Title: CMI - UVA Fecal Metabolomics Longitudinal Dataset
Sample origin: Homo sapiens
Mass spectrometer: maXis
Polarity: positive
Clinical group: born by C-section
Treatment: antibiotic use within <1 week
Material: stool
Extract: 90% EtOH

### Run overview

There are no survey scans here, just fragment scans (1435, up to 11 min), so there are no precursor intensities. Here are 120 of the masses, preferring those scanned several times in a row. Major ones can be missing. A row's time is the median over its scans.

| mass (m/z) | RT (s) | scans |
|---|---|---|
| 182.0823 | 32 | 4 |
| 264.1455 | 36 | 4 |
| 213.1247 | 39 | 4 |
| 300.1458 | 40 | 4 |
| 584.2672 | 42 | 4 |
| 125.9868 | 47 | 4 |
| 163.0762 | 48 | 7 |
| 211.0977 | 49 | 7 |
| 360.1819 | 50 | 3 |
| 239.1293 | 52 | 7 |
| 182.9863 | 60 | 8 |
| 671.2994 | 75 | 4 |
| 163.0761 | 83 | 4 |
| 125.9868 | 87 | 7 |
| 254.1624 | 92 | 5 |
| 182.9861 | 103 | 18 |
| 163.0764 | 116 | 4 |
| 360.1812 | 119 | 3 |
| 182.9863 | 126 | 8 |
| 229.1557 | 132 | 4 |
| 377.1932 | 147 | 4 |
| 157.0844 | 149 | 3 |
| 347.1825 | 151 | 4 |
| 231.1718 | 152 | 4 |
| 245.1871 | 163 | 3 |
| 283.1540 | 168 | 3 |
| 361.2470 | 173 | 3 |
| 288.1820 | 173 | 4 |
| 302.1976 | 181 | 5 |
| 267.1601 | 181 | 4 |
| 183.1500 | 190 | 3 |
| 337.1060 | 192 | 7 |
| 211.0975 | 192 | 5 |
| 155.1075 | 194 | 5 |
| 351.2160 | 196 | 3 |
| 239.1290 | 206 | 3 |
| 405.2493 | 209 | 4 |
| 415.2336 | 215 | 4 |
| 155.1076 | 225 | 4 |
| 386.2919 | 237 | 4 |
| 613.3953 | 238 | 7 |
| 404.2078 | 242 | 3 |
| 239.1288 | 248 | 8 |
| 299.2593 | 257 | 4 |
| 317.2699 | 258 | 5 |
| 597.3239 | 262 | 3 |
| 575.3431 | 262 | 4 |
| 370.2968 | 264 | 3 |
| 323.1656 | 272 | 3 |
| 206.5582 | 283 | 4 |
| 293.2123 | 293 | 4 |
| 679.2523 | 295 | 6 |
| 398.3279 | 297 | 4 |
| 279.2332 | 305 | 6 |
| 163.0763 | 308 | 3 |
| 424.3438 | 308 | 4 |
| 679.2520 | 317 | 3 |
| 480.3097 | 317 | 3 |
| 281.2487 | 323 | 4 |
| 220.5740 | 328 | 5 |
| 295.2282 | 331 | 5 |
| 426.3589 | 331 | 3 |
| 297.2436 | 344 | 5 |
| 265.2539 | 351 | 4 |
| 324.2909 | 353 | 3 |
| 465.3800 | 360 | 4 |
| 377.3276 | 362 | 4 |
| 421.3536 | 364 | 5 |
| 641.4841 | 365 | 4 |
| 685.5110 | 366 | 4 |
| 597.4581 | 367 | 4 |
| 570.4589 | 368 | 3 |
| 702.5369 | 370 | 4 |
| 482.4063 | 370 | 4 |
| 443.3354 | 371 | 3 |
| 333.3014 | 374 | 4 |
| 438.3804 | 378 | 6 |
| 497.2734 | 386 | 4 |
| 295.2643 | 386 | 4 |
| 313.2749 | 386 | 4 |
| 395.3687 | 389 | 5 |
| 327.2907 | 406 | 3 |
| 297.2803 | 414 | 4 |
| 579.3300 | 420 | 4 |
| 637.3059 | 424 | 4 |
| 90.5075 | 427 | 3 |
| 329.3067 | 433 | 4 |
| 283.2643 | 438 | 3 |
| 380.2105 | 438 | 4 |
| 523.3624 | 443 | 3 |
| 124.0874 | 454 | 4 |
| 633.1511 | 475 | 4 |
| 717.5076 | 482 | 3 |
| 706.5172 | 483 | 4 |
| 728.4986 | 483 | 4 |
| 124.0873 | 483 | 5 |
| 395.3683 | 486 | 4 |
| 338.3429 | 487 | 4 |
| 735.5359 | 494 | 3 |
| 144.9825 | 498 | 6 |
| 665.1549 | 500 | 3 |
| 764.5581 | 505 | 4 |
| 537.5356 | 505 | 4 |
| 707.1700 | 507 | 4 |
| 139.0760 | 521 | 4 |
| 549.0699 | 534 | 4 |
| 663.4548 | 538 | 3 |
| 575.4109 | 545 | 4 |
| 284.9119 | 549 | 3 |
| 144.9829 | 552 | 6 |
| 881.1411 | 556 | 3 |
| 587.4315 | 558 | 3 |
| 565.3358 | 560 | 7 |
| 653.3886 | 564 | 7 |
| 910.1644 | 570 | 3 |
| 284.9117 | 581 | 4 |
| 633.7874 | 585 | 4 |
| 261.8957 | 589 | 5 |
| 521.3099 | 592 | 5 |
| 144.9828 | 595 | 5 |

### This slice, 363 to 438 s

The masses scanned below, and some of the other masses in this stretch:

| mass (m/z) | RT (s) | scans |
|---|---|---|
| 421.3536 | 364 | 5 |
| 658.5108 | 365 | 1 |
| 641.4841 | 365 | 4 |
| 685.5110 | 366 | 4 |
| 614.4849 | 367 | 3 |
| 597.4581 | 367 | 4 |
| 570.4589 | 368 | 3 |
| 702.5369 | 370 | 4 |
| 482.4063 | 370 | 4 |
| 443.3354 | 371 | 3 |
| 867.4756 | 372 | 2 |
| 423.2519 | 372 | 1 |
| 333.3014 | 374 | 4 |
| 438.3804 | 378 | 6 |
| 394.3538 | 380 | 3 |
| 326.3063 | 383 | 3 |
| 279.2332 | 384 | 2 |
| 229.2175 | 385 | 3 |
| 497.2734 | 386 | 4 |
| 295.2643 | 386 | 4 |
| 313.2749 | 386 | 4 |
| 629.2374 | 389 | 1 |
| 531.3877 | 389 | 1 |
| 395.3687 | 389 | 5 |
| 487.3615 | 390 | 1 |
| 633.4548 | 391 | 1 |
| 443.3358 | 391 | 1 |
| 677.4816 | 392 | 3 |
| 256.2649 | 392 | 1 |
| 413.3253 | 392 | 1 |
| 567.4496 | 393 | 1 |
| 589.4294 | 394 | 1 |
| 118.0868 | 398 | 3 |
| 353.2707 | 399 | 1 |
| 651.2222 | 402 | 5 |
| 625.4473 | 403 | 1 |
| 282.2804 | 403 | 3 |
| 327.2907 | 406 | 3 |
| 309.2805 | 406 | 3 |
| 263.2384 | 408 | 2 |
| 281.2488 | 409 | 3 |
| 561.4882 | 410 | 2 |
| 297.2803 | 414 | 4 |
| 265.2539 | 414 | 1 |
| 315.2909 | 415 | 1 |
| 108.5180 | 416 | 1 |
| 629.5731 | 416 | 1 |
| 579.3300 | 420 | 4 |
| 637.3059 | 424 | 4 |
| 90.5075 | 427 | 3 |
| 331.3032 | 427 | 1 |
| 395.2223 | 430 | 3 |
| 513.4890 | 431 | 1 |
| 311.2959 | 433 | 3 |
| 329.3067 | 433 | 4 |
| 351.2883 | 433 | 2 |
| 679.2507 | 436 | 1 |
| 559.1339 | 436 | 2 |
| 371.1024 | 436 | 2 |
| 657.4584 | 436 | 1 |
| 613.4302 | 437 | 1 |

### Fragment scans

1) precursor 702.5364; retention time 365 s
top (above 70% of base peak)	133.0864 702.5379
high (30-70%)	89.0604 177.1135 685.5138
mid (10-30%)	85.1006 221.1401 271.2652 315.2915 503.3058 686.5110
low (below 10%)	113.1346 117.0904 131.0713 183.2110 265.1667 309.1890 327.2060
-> The ion is C35H76NO12+. Likely class: Organooxygen compounds.
Annotated peaks: 702.5379 C35H76NO12+ (precursor); 686.5110 C34H72NO12+ (loss of CH4); 685.5138 C35H73O12+ (loss of NH3); 503.3058 C22H47O12+; 315.2915 C19H39O3+; 271.2652 C17H35O2+; 265.1667 C12H25O6+; 221.1401 C10H21O5+; 183.2110 C13H27+; 177.1135 C8H17O4+; 133.0864 C6H13O3+; 131.0713 C6H11O3+; 117.0904 C6H13O2+; 89.0604 C4H9O2+; 85.1006 C6H13+

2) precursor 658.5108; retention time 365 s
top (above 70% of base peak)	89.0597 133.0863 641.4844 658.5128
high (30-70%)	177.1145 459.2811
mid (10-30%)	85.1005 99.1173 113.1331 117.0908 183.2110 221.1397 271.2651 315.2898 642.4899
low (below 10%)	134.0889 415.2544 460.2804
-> The ion is C33H72NO11+. Likely class: Organooxygen compounds.
Annotated peaks: 658.5128 C33H72NO11+ (precursor); 641.4844 C33H69O11+ (loss of NH3); 459.2811 C20H43O11+; 415.2544 C18H39O10+; 315.2898 C19H39O3+; 271.2651 C17H35O2+; 221.1397 C10H21O5+; 183.2110 C13H27+; 177.1145 C11H15NO+•; 133.0863 C6H13O3+; 117.0908 C6H13O2+; 113.1331 C8H17+; 99.1173 C7H15+; 89.0597 C4H9O2+; 85.1005 C6H13+

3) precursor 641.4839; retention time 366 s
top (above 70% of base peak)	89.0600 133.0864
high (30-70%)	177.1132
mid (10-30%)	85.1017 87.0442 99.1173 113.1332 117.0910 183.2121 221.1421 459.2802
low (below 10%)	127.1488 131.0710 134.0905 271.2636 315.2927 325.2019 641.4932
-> Tentatively C13-Alcohol-10-ethoxylate, CCCCCCCCCCCCCOCCOCCOCCOCCOCCOCCOCCOCCOCCOCCO or a related isomer (C33H68O11, [M+H]+). Likely class: Organooxygen compounds.
Possible structures for C33H68O11 [M+H]+ (probability): C13-Alcohol-10-ethoxylate, CCCCCCCCCCCCCOCCOCCOCCOCCOCCOCCOCCOCCOCCOCCO, p=0.34; CC(C)CCCCCCCCCCOCCOCCOCCOCCOCCOCCOCCOCCOCCOCCO, p=0.03; something else, p=0.63
Annotated peaks: 641.4932 C33H69O11+ (precursor); 459.2802 C20H43O11+; 325.2019 C18H29O5+; 271.2636 C17H35O2+; 183.2121 C13H27+; 177.1132 C8H17O4+; 133.0864 C6H13O3+; 131.0710 C6H11O3+; 127.1488 C9H19+; 117.0910 C6H13O2+; 113.1332 C8H17+; 99.1173 C7H15+; 89.0600 C4H9O2+; 87.0442 C4H7O2+; 85.1017 C6H13+

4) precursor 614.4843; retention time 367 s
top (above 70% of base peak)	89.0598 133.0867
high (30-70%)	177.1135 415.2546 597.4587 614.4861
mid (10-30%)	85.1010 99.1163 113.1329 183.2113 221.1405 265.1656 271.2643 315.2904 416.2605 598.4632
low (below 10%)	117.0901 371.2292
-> The ion is C31H68NO10+.
Annotated peaks: 614.4861 C31H68NO10+ (precursor); 597.4587 C31H65O10+ (loss of NH3); 415.2546 C18H39O10+; 371.2292 C16H35O9+; 315.2904 C19H39O3+; 271.2643 C17H35O2+; 265.1656 C12H25O6+; 221.1405 C13H19NO2+•; 183.2113 C13H27+; 177.1135 C8H17O4+; 133.0867 C6H13O3+; 113.1329 C8H17+; 99.1163 C7H15+; 89.0598 C4H9O2+; 85.1010 C6H13+

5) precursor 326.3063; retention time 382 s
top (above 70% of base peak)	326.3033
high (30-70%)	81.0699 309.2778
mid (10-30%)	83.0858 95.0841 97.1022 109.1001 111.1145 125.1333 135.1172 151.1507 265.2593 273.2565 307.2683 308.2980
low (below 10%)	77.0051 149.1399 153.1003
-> Low-mass fragments fit 125.1333 C9H17+, 97.1022 C7H13+, 83.0858 C6H11+, 81.0699 C6H9+.

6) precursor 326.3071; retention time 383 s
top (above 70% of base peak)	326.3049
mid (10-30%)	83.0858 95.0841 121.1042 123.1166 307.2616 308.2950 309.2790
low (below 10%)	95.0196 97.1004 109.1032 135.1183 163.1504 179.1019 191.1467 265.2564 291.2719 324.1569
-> The ion is C20H40NO2+.

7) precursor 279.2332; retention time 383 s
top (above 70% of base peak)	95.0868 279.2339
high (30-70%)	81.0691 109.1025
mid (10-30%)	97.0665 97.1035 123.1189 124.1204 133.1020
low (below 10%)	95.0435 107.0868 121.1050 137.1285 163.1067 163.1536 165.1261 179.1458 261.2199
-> The ion is C18H31O2+. This scan alone may not settle the call.

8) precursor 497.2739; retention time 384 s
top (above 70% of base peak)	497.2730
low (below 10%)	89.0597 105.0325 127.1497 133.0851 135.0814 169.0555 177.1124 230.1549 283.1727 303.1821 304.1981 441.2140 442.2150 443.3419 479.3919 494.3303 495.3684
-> The ion is C24H42NaO9+. This ion alone may not settle the call.

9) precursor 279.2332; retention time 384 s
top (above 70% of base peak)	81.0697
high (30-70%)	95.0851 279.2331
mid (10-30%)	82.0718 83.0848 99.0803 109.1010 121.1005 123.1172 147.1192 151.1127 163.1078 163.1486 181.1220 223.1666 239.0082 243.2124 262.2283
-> The ion is C18H31O2+.
Annotated peaks: 279.2331 C18H31O2+ (precursor); 243.2124 C18H27+ (loss of 2 H2O); 181.1220 C11H17O2+ (loss of C7H14); 163.1486 C12H19+; 151.1127 C10H15O+; 123.1172 C9H15+; 109.1010 C8H13+; 99.0803 C6H11O+; 95.0851 C7H11+; 83.0848 C6H11+; 81.0697 C6H9+

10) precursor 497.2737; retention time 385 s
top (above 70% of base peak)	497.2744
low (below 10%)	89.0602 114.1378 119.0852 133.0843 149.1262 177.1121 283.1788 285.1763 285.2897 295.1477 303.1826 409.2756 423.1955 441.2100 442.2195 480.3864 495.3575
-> The ion is C24H42NaO9+. This ion alone may not settle the call.

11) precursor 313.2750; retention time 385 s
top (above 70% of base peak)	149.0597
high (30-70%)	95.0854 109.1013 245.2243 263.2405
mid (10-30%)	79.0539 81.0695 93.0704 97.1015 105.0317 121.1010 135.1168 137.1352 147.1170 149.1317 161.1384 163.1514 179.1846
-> The ion is C19H37O3+.

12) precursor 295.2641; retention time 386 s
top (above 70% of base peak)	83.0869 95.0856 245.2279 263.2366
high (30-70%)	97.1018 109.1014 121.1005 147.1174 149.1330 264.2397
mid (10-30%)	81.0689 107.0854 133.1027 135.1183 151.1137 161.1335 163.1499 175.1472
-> Precursor loses CH4O to 263.2366. Low-mass fragments fit 149.1330 C11H17+, 109.1014 C8H13+, 107.0854 C8H11+, 97.1018 C7H13+, 95.0856 C7H11+.

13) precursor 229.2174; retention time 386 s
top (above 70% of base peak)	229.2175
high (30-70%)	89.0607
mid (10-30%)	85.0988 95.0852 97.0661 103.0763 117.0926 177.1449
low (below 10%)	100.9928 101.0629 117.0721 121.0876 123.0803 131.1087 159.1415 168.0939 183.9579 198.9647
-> The ion is C14H29O2+.

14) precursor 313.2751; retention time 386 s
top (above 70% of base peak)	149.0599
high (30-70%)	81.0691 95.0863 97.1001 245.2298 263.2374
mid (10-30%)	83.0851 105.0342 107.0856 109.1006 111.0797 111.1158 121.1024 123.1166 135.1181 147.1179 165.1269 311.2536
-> The ion is C19H37O3+.

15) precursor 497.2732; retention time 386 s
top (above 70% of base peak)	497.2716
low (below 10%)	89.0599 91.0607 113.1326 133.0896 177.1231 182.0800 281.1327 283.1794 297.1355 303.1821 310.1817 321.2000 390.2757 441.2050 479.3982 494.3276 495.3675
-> The ion is C24H42NaO9+. This ion alone may not settle the call.

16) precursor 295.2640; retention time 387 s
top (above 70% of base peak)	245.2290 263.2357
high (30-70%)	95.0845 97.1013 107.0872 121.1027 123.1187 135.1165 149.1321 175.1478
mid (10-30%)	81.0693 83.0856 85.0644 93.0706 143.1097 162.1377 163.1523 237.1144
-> The ion is C19H35O2+.

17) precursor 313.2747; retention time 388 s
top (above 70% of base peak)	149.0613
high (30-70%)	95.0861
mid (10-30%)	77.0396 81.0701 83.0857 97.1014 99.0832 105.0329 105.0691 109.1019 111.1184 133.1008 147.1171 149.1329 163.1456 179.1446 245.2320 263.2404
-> The ion is C19H37O3+.

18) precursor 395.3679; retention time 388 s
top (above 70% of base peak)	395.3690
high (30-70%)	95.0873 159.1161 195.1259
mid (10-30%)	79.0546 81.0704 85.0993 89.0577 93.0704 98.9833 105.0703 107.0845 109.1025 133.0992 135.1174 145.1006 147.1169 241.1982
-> Tentative composition C29H47+. This scan alone may not settle the call.

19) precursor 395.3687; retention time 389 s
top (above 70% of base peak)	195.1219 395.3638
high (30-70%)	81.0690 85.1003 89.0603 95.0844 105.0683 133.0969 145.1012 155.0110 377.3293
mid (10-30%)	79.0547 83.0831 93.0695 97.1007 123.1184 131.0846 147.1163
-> Low-mass fragments fit 145.1012 C11H13+, 133.0969 C5H13N2O2+, 97.1007 C7H13+, 93.0695 C7H9+, 89.0603 C4H9O2+, 79.0547 C6H7+. Commonly read as 89.0603 (polyethylene glycol unit), though other structures fit.

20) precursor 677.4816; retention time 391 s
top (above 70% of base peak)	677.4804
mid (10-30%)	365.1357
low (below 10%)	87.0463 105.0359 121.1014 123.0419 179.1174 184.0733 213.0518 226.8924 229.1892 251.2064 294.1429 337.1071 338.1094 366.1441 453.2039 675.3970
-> Low-mass fragments fit 121.1014 C9H13+.

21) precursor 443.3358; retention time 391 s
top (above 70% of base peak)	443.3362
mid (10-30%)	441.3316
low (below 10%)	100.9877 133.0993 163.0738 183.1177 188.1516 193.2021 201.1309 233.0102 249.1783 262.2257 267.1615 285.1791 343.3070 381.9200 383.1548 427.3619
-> Tentative composition C23H48NaO6+. This ion alone may not settle the call.

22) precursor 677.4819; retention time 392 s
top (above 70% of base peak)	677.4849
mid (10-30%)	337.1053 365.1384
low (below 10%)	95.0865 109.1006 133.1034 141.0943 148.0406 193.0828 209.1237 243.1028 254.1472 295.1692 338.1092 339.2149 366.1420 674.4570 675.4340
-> Low-mass fragments fit 109.1006 C8H13+, 95.0865 C7H11+.

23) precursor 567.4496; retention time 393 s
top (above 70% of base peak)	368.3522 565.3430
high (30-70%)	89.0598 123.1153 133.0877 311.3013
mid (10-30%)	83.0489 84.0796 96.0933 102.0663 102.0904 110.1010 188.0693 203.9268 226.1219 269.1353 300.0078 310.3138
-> Low-mass fragments fit 102.0663 C3H8N3O+, 89.0598 C4H9O2+. Commonly read as 89.0598 (polyethylene glycol unit), though other structures fit.

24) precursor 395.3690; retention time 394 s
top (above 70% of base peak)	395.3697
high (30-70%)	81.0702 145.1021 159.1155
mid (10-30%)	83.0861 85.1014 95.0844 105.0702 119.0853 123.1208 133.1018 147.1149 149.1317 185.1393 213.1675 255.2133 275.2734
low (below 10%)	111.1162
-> The ion is C29H47+. This scan alone may not settle the call.
Annotated peaks: 395.3697 C29H47+ (precursor); 275.2734 C20H35+; 145.1021 C11H13+; 133.1018 C10H13+; 119.0853 C9H11+; 111.1162 C8H15+; 105.0702 C8H9+; 85.1014 C6H13+; 83.0861 C6H11+; 81.0702 C6H9+

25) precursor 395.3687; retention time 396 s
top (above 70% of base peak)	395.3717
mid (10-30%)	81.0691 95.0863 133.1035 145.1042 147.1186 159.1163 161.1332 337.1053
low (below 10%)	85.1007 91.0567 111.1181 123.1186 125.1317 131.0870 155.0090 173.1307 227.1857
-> Low-mass fragments fit 161.1332 C12H17+, 111.1181 C8H15+, 95.0863 C7H11+, 85.1007 C6H13+.

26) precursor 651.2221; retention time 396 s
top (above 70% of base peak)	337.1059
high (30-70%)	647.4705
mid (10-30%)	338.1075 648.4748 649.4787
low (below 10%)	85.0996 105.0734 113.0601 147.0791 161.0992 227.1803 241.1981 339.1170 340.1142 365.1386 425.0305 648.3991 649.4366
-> Tentative composition C36H36NaO10+.
Annotated peaks: 337.1059 C18H18NaO5+

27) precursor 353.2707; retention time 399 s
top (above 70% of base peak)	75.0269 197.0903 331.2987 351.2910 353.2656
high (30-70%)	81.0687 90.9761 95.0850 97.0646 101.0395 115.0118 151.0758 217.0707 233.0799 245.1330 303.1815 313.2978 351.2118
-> Low-mass fragments fit 101.0395 C8H5+, 95.0850 C7H11+.

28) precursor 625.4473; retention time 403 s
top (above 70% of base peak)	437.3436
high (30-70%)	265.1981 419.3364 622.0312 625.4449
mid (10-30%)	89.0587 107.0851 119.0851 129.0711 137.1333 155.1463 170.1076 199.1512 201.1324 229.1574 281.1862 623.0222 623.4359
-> Tentative composition C39H61O6+.

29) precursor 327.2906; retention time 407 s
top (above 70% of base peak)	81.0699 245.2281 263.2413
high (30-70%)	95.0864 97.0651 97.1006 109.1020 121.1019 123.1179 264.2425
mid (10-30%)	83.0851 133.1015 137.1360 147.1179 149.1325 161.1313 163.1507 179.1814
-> Likely formula C20H38O3 ([M+H]+, ion C20H39O3+). Likely class: Fatty Acyls.
Possible structures for C20H38O3 [M+H]+ (probability): ethyl 8-(3-octyloxiran-2-yl)octanoate, CCCCCCCCC1OC1CCCCCCCC(=O)OCC, p=0.14; something else, p=0.86
Annotated peaks: 245.2281 C18H29+; 149.1325 C11H17+; 147.1179 C11H15+; 133.1015 C10H13+; 123.1179 C9H15+; 121.1019 C9H13+; 109.1020 C8H13+; 97.1006 C7H13+; 97.0651 C6H9O+; 95.0864 C7H11+; 83.0851 C6H11+; 81.0699 C6H9+

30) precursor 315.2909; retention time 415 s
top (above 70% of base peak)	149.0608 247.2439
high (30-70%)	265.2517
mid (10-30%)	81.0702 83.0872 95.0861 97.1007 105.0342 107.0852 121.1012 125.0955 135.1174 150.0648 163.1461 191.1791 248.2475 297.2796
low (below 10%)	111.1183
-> Likely formula C19H38O3 ([M+H]+, ion C19H39O3+).

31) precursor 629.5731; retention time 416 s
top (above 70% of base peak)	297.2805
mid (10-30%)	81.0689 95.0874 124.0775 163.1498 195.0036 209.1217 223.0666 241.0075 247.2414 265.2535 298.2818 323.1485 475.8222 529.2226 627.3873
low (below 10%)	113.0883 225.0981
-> Tentative composition C38H77O6+.

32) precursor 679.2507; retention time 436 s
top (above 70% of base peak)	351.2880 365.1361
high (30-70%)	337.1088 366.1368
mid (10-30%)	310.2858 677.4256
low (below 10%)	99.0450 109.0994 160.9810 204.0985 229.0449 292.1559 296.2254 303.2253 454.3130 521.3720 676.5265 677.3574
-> Low-mass fragments fit 99.0450 C5H7O2+.

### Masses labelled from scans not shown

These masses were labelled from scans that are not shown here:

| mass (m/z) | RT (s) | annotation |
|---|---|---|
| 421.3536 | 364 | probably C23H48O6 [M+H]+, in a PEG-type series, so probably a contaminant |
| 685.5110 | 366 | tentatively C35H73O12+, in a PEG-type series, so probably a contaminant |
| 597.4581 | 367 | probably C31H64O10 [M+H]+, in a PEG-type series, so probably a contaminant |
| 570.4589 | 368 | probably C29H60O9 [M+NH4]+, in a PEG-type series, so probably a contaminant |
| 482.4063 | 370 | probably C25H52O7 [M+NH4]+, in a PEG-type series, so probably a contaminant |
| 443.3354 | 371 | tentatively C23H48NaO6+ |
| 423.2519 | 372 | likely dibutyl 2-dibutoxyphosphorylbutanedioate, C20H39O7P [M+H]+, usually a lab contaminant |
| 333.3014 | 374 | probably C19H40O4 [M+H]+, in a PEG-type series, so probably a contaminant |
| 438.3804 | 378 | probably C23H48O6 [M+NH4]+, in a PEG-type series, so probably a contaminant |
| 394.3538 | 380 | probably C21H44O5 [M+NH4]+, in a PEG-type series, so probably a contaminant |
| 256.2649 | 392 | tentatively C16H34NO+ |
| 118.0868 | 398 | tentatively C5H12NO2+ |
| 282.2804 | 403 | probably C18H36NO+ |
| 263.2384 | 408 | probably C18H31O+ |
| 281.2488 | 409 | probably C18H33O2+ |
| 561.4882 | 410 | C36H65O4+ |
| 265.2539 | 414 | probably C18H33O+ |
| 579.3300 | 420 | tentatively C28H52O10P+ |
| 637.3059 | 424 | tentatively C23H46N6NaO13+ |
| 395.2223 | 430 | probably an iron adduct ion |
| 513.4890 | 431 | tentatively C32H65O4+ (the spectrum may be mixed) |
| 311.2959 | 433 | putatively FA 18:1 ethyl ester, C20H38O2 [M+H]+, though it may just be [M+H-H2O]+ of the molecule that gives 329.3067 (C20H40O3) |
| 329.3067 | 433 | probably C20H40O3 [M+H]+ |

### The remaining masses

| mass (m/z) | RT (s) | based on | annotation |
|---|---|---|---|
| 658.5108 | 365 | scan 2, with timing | probably [M+NH4]+ of the molecule that gives 641.4841 (tentatively C13-Alcohol-10-ethoxylate or an isomer), usually a lab contaminant |
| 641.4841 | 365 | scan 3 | tentatively C13-Alcohol-10-ethoxylate or an isomer, C33H68O11 [M+H]+, usually a lab contaminant |
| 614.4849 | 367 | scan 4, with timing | probably [M+NH4]+ of the molecule that gives 597.4581 (C31H64O10), in a PEG-type series, so probably a contaminant |
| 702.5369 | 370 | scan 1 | C35H76NO12+ |
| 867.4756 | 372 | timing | probably [2M+Na]+ of the molecule that gives 423.2519 (likely dibutyl 2-dibutoxyphosphorylbutanedioate), usually a lab contaminant |
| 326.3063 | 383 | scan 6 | probably C20H40NO2+ |
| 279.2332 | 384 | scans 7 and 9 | probably C18H31O2+ |
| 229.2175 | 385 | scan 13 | probably C14H29O2+ |
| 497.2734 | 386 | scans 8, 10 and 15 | probably C24H42NaO9+ |
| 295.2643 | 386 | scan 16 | probably C19H35O2+ |
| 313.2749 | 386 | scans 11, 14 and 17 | probably C19H37O3+ |
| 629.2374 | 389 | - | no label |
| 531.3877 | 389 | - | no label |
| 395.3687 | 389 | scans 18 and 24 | tentatively C29H47+ |
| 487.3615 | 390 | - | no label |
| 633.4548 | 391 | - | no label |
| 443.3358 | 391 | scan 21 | tentatively C23H48NaO6+ |
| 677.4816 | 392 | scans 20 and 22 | no label |
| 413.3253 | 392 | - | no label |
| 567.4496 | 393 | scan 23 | no label |
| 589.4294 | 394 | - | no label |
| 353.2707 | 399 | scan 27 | no label |
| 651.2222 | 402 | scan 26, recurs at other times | tentatively C36H36NaO10+ (perhaps background, or a peak's tail) |
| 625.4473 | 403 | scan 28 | tentatively C39H61O6+ |
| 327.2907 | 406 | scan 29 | probably C20H38O3 [M+H]+ |
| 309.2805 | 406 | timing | probably [M+H-H2O]+ of the molecule that gives 327.2907 (C20H38O3) |
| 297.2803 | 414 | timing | probably [M+H-H2O]+ of the molecule that gives 315.2909 (C19H38O3) |
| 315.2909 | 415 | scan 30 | probably C19H38O3 [M+H]+ |
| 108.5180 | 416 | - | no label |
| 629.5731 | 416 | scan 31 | tentatively C38H77O6+ |
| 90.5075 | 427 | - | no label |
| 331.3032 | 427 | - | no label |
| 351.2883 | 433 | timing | probably [M+Na]+ of the molecule that gives 329.3067 (C20H40O3) |
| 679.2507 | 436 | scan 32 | no label |
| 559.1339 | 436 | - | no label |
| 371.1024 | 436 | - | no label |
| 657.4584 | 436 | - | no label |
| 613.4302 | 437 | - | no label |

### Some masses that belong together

- At 365 s, 2 masses probably come from one molecule, tentatively C13-Alcohol-10-ethoxylate or an isomer (C33H68O11), usually a lab contaminant: 641.4841 [M+H]+ and 658.5108 [M+NH4]+.
- At 367 s, 2 masses probably come from one molecule, C31H64O10, in a PEG-type series, so probably a contaminant: 597.4581 [M+H]+ and 614.4849 [M+NH4]+.
- At 372 s, 2 masses probably come from one molecule, likely dibutyl 2-dibutoxyphosphorylbutanedioate (C20H39O7P), usually a lab contaminant: 423.2519 [M+H]+ and 867.4756 [2M+Na]+.
- At 406 s, 2 masses probably come from one molecule, C20H38O3: 327.2907 [M+H]+ and 309.2805 [M+H-H2O]+.
- At 415 s, 2 masses probably come from one molecule, C19H38O3: 315.2909 [M+H]+ and 297.2803 [M+H-H2O]+.
- At 433 s, 2 masses probably come from one molecule, C20H40O3: 329.3067 [M+H]+ and 351.2883 [M+Na]+.